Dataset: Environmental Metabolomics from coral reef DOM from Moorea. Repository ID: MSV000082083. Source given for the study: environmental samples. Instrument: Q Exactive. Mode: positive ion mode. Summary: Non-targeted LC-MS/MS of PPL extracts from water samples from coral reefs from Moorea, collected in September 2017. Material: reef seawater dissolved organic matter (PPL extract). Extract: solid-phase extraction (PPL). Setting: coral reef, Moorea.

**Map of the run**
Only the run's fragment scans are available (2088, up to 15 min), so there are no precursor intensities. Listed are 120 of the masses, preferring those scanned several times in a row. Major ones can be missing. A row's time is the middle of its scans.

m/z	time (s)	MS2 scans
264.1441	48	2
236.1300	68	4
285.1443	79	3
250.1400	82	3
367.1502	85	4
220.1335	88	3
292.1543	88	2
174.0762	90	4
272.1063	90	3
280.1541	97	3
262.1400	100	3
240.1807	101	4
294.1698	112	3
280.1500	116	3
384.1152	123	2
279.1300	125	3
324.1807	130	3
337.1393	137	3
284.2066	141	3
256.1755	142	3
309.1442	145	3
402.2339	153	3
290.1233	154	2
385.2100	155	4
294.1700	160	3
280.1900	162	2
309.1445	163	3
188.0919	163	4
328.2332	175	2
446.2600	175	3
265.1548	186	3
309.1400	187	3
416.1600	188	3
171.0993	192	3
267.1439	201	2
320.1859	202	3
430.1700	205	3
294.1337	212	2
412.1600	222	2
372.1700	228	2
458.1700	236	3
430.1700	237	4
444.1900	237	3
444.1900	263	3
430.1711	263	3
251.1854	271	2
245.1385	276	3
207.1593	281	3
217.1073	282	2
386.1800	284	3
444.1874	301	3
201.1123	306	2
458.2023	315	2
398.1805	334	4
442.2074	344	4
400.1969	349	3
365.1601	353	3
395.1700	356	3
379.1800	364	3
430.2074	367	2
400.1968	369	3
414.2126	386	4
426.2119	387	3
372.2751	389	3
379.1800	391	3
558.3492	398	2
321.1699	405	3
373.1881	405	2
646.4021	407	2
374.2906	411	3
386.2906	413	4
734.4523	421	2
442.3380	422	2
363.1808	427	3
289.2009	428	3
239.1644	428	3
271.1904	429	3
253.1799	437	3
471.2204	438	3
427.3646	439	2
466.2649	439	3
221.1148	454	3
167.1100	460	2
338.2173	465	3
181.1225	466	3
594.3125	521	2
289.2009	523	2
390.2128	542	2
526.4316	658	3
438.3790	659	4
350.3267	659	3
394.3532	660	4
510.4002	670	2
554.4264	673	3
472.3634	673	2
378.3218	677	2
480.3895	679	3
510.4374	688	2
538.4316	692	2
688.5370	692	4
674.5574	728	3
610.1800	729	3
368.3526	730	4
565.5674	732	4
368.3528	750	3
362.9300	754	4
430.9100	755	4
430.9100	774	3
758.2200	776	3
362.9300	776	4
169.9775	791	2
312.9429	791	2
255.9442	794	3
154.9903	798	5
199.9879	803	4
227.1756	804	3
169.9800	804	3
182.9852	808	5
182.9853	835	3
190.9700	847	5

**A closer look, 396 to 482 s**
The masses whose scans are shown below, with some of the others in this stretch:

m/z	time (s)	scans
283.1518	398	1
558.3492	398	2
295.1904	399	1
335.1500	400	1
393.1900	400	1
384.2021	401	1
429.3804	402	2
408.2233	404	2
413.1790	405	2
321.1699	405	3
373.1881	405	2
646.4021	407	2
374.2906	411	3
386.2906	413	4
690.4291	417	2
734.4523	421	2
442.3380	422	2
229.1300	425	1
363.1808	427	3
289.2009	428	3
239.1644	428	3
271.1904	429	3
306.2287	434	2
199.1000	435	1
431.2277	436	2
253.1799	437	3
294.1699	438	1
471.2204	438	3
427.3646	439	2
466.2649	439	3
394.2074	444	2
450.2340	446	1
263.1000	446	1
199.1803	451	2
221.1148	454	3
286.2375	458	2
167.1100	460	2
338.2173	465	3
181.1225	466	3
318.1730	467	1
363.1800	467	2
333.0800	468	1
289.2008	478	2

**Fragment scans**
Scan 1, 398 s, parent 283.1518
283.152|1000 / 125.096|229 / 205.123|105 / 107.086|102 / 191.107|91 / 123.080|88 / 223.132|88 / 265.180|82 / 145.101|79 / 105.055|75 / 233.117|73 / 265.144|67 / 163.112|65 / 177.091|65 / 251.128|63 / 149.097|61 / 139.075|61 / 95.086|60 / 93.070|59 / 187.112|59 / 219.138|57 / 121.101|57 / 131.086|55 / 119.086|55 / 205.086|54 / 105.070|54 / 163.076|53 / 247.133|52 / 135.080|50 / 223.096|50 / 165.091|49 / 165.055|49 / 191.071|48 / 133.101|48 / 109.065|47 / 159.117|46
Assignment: Low-mass fragments fit 159.117 C12H15+, 145.101 C11H13+, 133.101 C10H13+, 131.086 C10H11+, 125.096 C8H13O+, 121.101 C9H13+, 119.086 C9H11+, 107.086 C8H11+, 105.070 C8H9+, 105.055 C4H9O3+, 95.086 C7H11+, 93.070 C7H9+. Formula candidates: C13H24NaO5+, score 0.25. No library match.

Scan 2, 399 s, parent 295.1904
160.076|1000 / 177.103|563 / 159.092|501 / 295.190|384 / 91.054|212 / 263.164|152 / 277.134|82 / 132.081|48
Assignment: Ion formula C17H27O4+; adduct and structure open. A better scan would help confirm this. Much of the strong signal is not assigned to this ion.

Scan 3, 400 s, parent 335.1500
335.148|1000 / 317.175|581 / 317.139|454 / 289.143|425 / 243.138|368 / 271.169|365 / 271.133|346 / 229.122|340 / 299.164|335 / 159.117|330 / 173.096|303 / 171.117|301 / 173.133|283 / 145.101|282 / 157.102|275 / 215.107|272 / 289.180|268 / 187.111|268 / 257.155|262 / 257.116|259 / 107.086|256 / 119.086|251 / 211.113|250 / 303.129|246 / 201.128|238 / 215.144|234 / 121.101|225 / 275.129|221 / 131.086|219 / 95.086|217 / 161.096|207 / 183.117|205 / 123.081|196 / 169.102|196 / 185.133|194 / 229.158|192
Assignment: Likely formula C18H22O6 ([M+H]+, ion C18H23O6+).
Fragment ions: m/z 95.086 C7H11+; m/z 107.086 C8H11+; m/z 119.086 C9H11+; m/z 121.101 C9H13+; m/z 123.081 C8H11O+; m/z 131.086 C10H11+; m/z 145.101 C11H13+; m/z 157.102 C12H13+; m/z 159.117 C12H15+; m/z 161.096 C11H13O+; m/z 169.102 C13H13+; m/z 171.117 C13H15+; m/z 173.096 C12H13O+; m/z 173.133 C13H17+; m/z 183.117 C14H15+; m/z 185.133 C14H17+; m/z 187.111 C13H15O+; m/z 201.128 C14H17O+; m/z 215.107 C14H15O2+; m/z 215.144 C15H19O+; m/z 229.122 C15H17O2+; m/z 229.158 C16H21O+; m/z 243.138 C16H19O2+ (loss of C2H4O4); m/z 271.133 C17H19O3+ (loss of CH2O2 + H2O); m/z 275.129 C16H19O4+ (loss of C2H4O2); m/z 289.143 C17H21O4+ (loss of CH2O2); m/z 317.139 C18H21O5+ (loss of H2O); m/z 335.148 C18H23O6+ precursor

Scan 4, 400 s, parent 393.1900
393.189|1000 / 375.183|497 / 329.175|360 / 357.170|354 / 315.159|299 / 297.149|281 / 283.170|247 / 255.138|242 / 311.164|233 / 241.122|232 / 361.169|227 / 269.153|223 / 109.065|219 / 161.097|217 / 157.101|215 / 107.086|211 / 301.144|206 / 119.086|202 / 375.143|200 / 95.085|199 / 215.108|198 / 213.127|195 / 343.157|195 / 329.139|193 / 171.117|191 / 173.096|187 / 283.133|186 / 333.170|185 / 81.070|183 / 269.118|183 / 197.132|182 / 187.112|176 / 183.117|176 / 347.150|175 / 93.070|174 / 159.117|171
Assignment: Likely formula C21H28O7 ([M+H]+, ion C21H29O7+).
Fragment ions: m/z 81.070 C6H9+; m/z 93.070 C7H9+; m/z 95.085 C7H11+; m/z 107.086 C8H11+; m/z 109.065 C7H9O+; m/z 119.086 C9H11+; m/z 157.101 C12H13+; m/z 159.117 C12H15+; m/z 161.097 C11H13O+; m/z 171.117 C13H15+; m/z 173.096 C12H13O+; m/z 183.117 C14H15+; m/z 187.112 C13H15O+; m/z 197.132 C15H17+; m/z 213.127 C15H17O+; m/z 215.108 C14H15O2+; m/z 241.122 C16H17O2+; m/z 255.138 C17H19O2+; m/z 283.133 C18H19O3+; m/z 283.170 C19H23O2+; m/z 297.149 C19H21O3+; m/z 301.144 C18H21O4+ (loss of C3H8O3); m/z 311.164 C20H23O3+; m/z 315.159 C19H23O4+ (loss of C2H6O3); m/z 329.139 C19H21O5+; m/z 329.175 C20H25O4+ (loss of CH2O2 + H2O); m/z 333.170 C19H25O5+ (loss of C2H4O2); m/z 347.150 C19H23O6+ (loss of C2H6O); m/z 357.170 C21H25O5+ (loss of 2 H2O); m/z 393.189 C21H29O7+ precursor

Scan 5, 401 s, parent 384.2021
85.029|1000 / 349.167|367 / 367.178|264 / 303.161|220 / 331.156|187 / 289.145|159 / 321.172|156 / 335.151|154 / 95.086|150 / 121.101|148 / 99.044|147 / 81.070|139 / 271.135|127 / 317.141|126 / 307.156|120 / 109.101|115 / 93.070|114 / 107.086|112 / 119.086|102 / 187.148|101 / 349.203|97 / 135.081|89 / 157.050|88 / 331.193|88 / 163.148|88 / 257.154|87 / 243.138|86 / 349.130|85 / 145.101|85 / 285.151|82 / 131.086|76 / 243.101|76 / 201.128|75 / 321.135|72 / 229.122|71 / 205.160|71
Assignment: Ion formula probably C19H30NO7+. A better scan would help confirm this.
Fragment ions: m/z 81.070 C6H9+; m/z 85.029 C4H5O2+; m/z 93.070 C7H9+; m/z 95.086 C7H11+; m/z 99.044 C5H7O2+; m/z 107.086 C8H11+; m/z 109.101 C8H13+; m/z 119.086 C9H11+; m/z 121.101 C9H13+; m/z 131.086 C10H11+; m/z 135.081 C9H11O+; m/z 145.101 C11H13+; m/z 157.050 C7H9O4+; m/z 163.148 C12H19+; m/z 187.148 C14H19+; m/z 201.128 C14H17O+; m/z 205.160 C14H21O+; m/z 243.138 C16H19O2+; m/z 257.154 C17H21O2+

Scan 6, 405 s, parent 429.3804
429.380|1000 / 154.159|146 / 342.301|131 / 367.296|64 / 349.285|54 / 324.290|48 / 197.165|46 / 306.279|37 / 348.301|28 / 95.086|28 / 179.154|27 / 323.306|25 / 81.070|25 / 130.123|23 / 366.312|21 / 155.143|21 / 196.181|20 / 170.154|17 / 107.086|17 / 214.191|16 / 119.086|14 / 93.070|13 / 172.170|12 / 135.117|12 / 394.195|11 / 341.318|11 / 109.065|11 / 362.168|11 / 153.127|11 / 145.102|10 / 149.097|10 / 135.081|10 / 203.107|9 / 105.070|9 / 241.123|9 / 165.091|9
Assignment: Low-mass fragments fit 172.170 C10H22NO+, 170.154 C10H20NO+, 165.091 C10H13O2+, 155.143 C10H19O+, 154.159 C10H20N+, 153.127 C10H17O+, 145.102 C11H13+, 135.117 C10H15+, 135.081 C9H11O+, 130.123 C7H16NO+, 119.086 C9H11+, 109.065 C7H9O+, 107.086 C8H11+, 105.070 C8H9+, 95.086 C7H11+, 93.070 C7H9+, 81.070 C6H9+. Formula candidates: C23H49N4O3+, score 0.17. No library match.

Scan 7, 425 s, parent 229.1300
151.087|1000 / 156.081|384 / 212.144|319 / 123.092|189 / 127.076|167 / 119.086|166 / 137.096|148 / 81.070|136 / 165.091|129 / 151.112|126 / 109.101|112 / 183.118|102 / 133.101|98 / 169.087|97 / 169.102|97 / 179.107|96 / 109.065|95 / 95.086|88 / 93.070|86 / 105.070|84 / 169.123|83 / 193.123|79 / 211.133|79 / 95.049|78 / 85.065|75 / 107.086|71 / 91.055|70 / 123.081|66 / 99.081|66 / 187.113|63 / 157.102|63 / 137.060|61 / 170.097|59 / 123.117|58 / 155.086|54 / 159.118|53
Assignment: Low-mass fragments fit 151.112 C10H15O+, 151.087 C8H11N2O+, 137.096 C9H13O+, 133.101 C10H13+, 123.117 C9H15+, 123.092 C7H11N2+, 123.081 C8H11O+, 119.086 C9H11+, 109.101 C8H13+, 109.065 C7H9O+, 107.086 C8H11+, 105.070 C8H9+, 99.081 C6H11O+, 95.086 C7H11+, 95.049 C6H7O+, 93.070 C7H9+, 91.055 C7H7+, 85.065 C5H9O+, 81.070 C6H9+. Formula: undetermined. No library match.

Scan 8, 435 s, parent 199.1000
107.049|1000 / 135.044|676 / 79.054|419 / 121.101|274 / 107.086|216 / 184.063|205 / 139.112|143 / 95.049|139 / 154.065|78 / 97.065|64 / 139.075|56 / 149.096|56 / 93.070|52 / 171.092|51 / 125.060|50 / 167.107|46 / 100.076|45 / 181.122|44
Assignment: Low-mass fragments fit 171.092 C11H11N2+, 121.101 C9H13+, 107.086 C8H11+, 93.070 C7H9+, 79.054 C6H7+. Formula: undetermined. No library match.

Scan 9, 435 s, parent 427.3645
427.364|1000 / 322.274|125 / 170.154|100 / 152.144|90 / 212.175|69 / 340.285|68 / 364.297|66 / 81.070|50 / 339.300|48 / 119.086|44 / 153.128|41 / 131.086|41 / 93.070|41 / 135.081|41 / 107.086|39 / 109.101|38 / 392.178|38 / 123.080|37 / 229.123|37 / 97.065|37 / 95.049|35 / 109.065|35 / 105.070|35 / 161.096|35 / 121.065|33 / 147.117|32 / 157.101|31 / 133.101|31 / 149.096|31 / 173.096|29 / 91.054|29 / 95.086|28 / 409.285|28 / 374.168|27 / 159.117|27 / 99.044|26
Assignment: Ion formula probably C23H47N4O3+. A better scan would help confirm this.
Fragment ions: m/z 81.070 C6H9+; m/z 91.054 C7H7+; m/z 93.070 C7H9+; m/z 95.049 C6H7O+; m/z 95.086 C7H11+; m/z 97.065 C6H9O+; m/z 99.044 C5H7O2+; m/z 105.070 C8H9+; m/z 107.086 C8H11+; m/z 109.065 C7H9O+; m/z 109.101 C8H13+; m/z 119.086 C9H11+; m/z 121.065 C8H9O+; m/z 123.080 C8H11O+; m/z 131.086 C10H11+; m/z 133.101 C10H13+; m/z 135.081 C9H11O+; m/z 147.117 C11H15+; m/z 149.096 C10H13O+; m/z 152.144 C10H18N+; m/z 153.128 C10H17O+; m/z 157.101 C12H13+; m/z 159.117 C12H15+; m/z 161.096 C11H13O+; m/z 170.154 C10H20NO+; m/z 173.096 C12H13O+; m/z 212.175 C11H22N3O+; m/z 229.123 C15H17O2+; m/z 322.274 C20H36NO2+; m/z 340.285 C20H38NO3+ (loss of C3H9N3); m/z 364.297 C21H38N3O2+; m/z 427.364 C23H47N4O3+ precursor

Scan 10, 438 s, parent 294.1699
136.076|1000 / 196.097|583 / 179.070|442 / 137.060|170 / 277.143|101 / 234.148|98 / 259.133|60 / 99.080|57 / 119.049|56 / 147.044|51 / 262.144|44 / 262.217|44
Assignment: Ion formula C16H24NO4+; adduct and structure open.
Fragment ions: m/z 99.080 C6H11O+; m/z 119.049 C8H7O+; m/z 136.076 C8H10NO+; m/z 137.060 C8H9O2+; m/z 147.044 C9H7O2+; m/z 179.070 C10H11O3+; m/z 196.097 C10H14NO3+ (loss of C6H10O); m/z 234.148 C14H20NO2+ (loss of C2H4O2); m/z 259.133 C16H19O3+ (loss of H2O + NH3); m/z 262.144 C15H20NO3+ (loss of CH4O); m/z 277.143 C16H21O4+ (loss of NH3)

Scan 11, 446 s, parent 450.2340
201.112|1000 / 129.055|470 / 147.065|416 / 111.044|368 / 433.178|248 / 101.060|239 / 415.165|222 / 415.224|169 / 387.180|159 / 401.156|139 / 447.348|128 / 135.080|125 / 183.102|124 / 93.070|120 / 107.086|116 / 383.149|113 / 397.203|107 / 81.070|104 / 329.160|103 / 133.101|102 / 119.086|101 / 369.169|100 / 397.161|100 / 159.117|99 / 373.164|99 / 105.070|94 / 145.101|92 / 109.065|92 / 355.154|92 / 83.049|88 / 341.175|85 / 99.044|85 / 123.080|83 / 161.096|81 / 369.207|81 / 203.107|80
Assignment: Likely formula C20H32O10 ([M+NH4]+, ion C20H36NO10+). A better scan would help confirm this.
Fragment ions: m/z 81.070 C6H9+; m/z 83.049 C5H7O+; m/z 93.070 C7H9+; m/z 99.044 C5H7O2+; m/z 101.060 C5H9O2+; m/z 105.070 C8H9+; m/z 107.086 C8H11+; m/z 109.065 C7H9O+; m/z 111.044 C6H7O2+; m/z 119.086 C9H11+; m/z 123.080 C8H11O+; m/z 129.055 C6H9O3+; m/z 133.101 C10H13+; m/z 135.080 C9H11O+; m/z 145.101 C11H13+; m/z 147.065 C6H11O4+; m/z 159.117 C12H15+; m/z 161.096 C11H13O+; m/z 183.102 C10H15O3+; m/z 201.112 C10H17O4+; m/z 203.107 C13H15O2+; m/z 329.160 C16H25O7+

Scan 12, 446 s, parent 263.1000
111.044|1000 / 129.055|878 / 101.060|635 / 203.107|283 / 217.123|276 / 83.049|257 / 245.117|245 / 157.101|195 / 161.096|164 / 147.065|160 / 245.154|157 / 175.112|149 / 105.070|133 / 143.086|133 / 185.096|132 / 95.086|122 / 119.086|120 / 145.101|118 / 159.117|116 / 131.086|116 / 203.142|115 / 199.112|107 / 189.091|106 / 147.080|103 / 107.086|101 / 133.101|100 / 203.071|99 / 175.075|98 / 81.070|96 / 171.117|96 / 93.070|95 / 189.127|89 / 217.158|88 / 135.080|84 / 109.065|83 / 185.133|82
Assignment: Low-mass fragments fit 147.065 C6H11O4+, 135.080 C9H11O+, 129.055 C6H9O3+, 111.044 C6H7O2+, 109.065 C7H9O+, 107.086 C8H11+, 105.070 C8H9+, 101.060 C5H9O2+, 95.086 C7H11+, 93.070 C7H9+, 83.049 C5H7O+, 81.070 C6H9+. Formula: undetermined. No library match.

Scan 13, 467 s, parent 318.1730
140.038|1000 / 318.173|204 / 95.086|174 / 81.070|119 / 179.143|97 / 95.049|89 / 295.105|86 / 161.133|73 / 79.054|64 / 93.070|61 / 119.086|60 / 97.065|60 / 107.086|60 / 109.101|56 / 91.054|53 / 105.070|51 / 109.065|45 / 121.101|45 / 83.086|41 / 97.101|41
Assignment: Ion formula probably C15H28NO4S+.
Fragment ions: m/z 79.054 C6H7+; m/z 81.070 C6H9+; m/z 83.086 C6H11+; m/z 91.054 C7H7+; m/z 93.070 C7H9+; m/z 95.049 C6H7O+; m/z 95.086 C7H11+; m/z 97.065 C6H9O+; m/z 97.101 C7H13+; m/z 105.070 C8H9+; m/z 107.086 C8H11+; m/z 109.065 C7H9O+; m/z 109.101 C8H13+; m/z 119.086 C9H11+; m/z 121.101 C9H13+; m/z 140.038 C3H10NO3S+; m/z 161.133 C12H17+; m/z 179.143 C12H19O+; m/z 318.173 C15H28NO4S+ precursor

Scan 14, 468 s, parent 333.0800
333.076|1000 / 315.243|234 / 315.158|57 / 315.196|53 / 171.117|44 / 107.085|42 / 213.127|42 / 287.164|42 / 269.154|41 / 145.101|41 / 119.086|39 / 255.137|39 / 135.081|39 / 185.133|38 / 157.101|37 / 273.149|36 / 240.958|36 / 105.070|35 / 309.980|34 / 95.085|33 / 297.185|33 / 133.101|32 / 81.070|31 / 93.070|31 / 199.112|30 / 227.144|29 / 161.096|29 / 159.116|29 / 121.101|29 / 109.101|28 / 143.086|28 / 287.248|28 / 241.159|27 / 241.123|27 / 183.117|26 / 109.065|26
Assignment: Low-mass fragments fit 171.117 C13H15+, 157.101 C12H13+, 145.101 C11H13+, 143.086 C11H11+, 135.081 C9H11O+, 133.101 C10H13+, 121.101 C9H13+, 119.086 C9H11+, 109.101 C8H13+, 109.065 C7H9O+, 107.085 C8H11+, 105.070 C8H9+, 95.085 C7H11+, 93.070 C7H9+, 81.070 C6H9+. Formula: undetermined. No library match.

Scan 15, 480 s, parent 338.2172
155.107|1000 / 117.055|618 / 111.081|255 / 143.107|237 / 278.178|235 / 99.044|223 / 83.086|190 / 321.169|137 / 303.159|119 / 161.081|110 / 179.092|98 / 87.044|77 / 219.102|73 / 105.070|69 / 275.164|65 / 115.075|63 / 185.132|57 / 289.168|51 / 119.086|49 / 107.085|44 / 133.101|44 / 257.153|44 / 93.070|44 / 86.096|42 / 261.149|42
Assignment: Likely formula C15H28O7 ([M+NH4]+, ion C15H32NO7+).
Fragment ions: m/z 83.086 C6H11+; m/z 87.044 C4H7O2+; m/z 93.070 C7H9+; m/z 99.044 C5H7O2+; m/z 105.070 C8H9+; m/z 107.085 C8H11+; m/z 111.081 C7H11O+; m/z 115.075 C6H11O2+; m/z 117.055 C5H9O3+; m/z 119.086 C9H11+; m/z 133.101 C10H13+; m/z 143.107 C8H15O2+; m/z 155.107 C9H15O2+; m/z 161.081 C7H13O4+; m/z 179.092 C7H15O5+; m/z 185.132 C14H17+

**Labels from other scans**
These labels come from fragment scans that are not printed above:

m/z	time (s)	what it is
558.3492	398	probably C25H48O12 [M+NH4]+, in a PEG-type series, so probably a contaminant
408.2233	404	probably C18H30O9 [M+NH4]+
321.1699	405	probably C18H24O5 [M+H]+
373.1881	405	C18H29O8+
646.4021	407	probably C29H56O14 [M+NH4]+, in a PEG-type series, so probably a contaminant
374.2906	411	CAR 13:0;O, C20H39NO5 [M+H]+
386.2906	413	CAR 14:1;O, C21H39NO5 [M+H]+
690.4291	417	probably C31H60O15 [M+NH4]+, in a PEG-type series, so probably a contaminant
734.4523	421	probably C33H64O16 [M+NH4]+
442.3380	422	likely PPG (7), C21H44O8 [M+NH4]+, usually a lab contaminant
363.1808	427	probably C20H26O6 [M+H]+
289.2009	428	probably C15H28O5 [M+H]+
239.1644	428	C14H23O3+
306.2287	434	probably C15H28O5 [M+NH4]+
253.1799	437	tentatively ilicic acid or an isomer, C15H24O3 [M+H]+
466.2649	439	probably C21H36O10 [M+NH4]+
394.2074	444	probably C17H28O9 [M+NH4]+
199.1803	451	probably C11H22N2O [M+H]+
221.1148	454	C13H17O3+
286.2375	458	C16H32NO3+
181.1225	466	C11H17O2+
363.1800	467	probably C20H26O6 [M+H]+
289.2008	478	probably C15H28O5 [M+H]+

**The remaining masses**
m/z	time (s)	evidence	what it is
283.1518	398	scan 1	no label
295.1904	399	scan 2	probably C17H27O4+ (the spectrum may be mixed)
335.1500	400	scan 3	probably C18H22O6 [M+H]+
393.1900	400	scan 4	probably C21H28O7 [M+H]+
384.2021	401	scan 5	tentatively C19H30NO7+
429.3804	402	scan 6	no label
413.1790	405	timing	probably [M+Na]+ of the molecule that gives 408.2233 (C18H30O9)
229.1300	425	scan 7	no label
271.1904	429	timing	probably [M+H-H2O]+ of the molecule that gives 289.2009 (C15H28O5)
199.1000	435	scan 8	no label
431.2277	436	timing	probably [M+H-H2O]+ of the molecule that gives 466.2649 (C21H36O10)
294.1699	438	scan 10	C16H24NO4+
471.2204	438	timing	probably [M+Na]+ of the molecule that gives 466.2649 (C21H36O10)
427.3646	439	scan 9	tentatively C23H47N4O3+
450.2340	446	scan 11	probably C20H32O10 [M+NH4]+
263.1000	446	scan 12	no label
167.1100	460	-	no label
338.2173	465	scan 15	probably C15H28O7 [M+NH4]+
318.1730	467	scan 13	tentatively C15H28NO4S+
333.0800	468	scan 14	no label

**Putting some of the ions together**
- At 404 s, 2 masses probably come from one molecule, C18H30O9: 408.2233 [M+NH4]+ and 413.1790 [M+Na]+.
- At 428 s, 2 masses probably come from one molecule, C15H28O5: 289.2009 [M+H]+ and 271.1904 [M+H-H2O]+.
- At 439 s, 3 masses probably come from one molecule, C21H36O10: 466.2649 [M+NH4]+, 471.2204 [M+Na]+ and 431.2277 [M+H-H2O]+.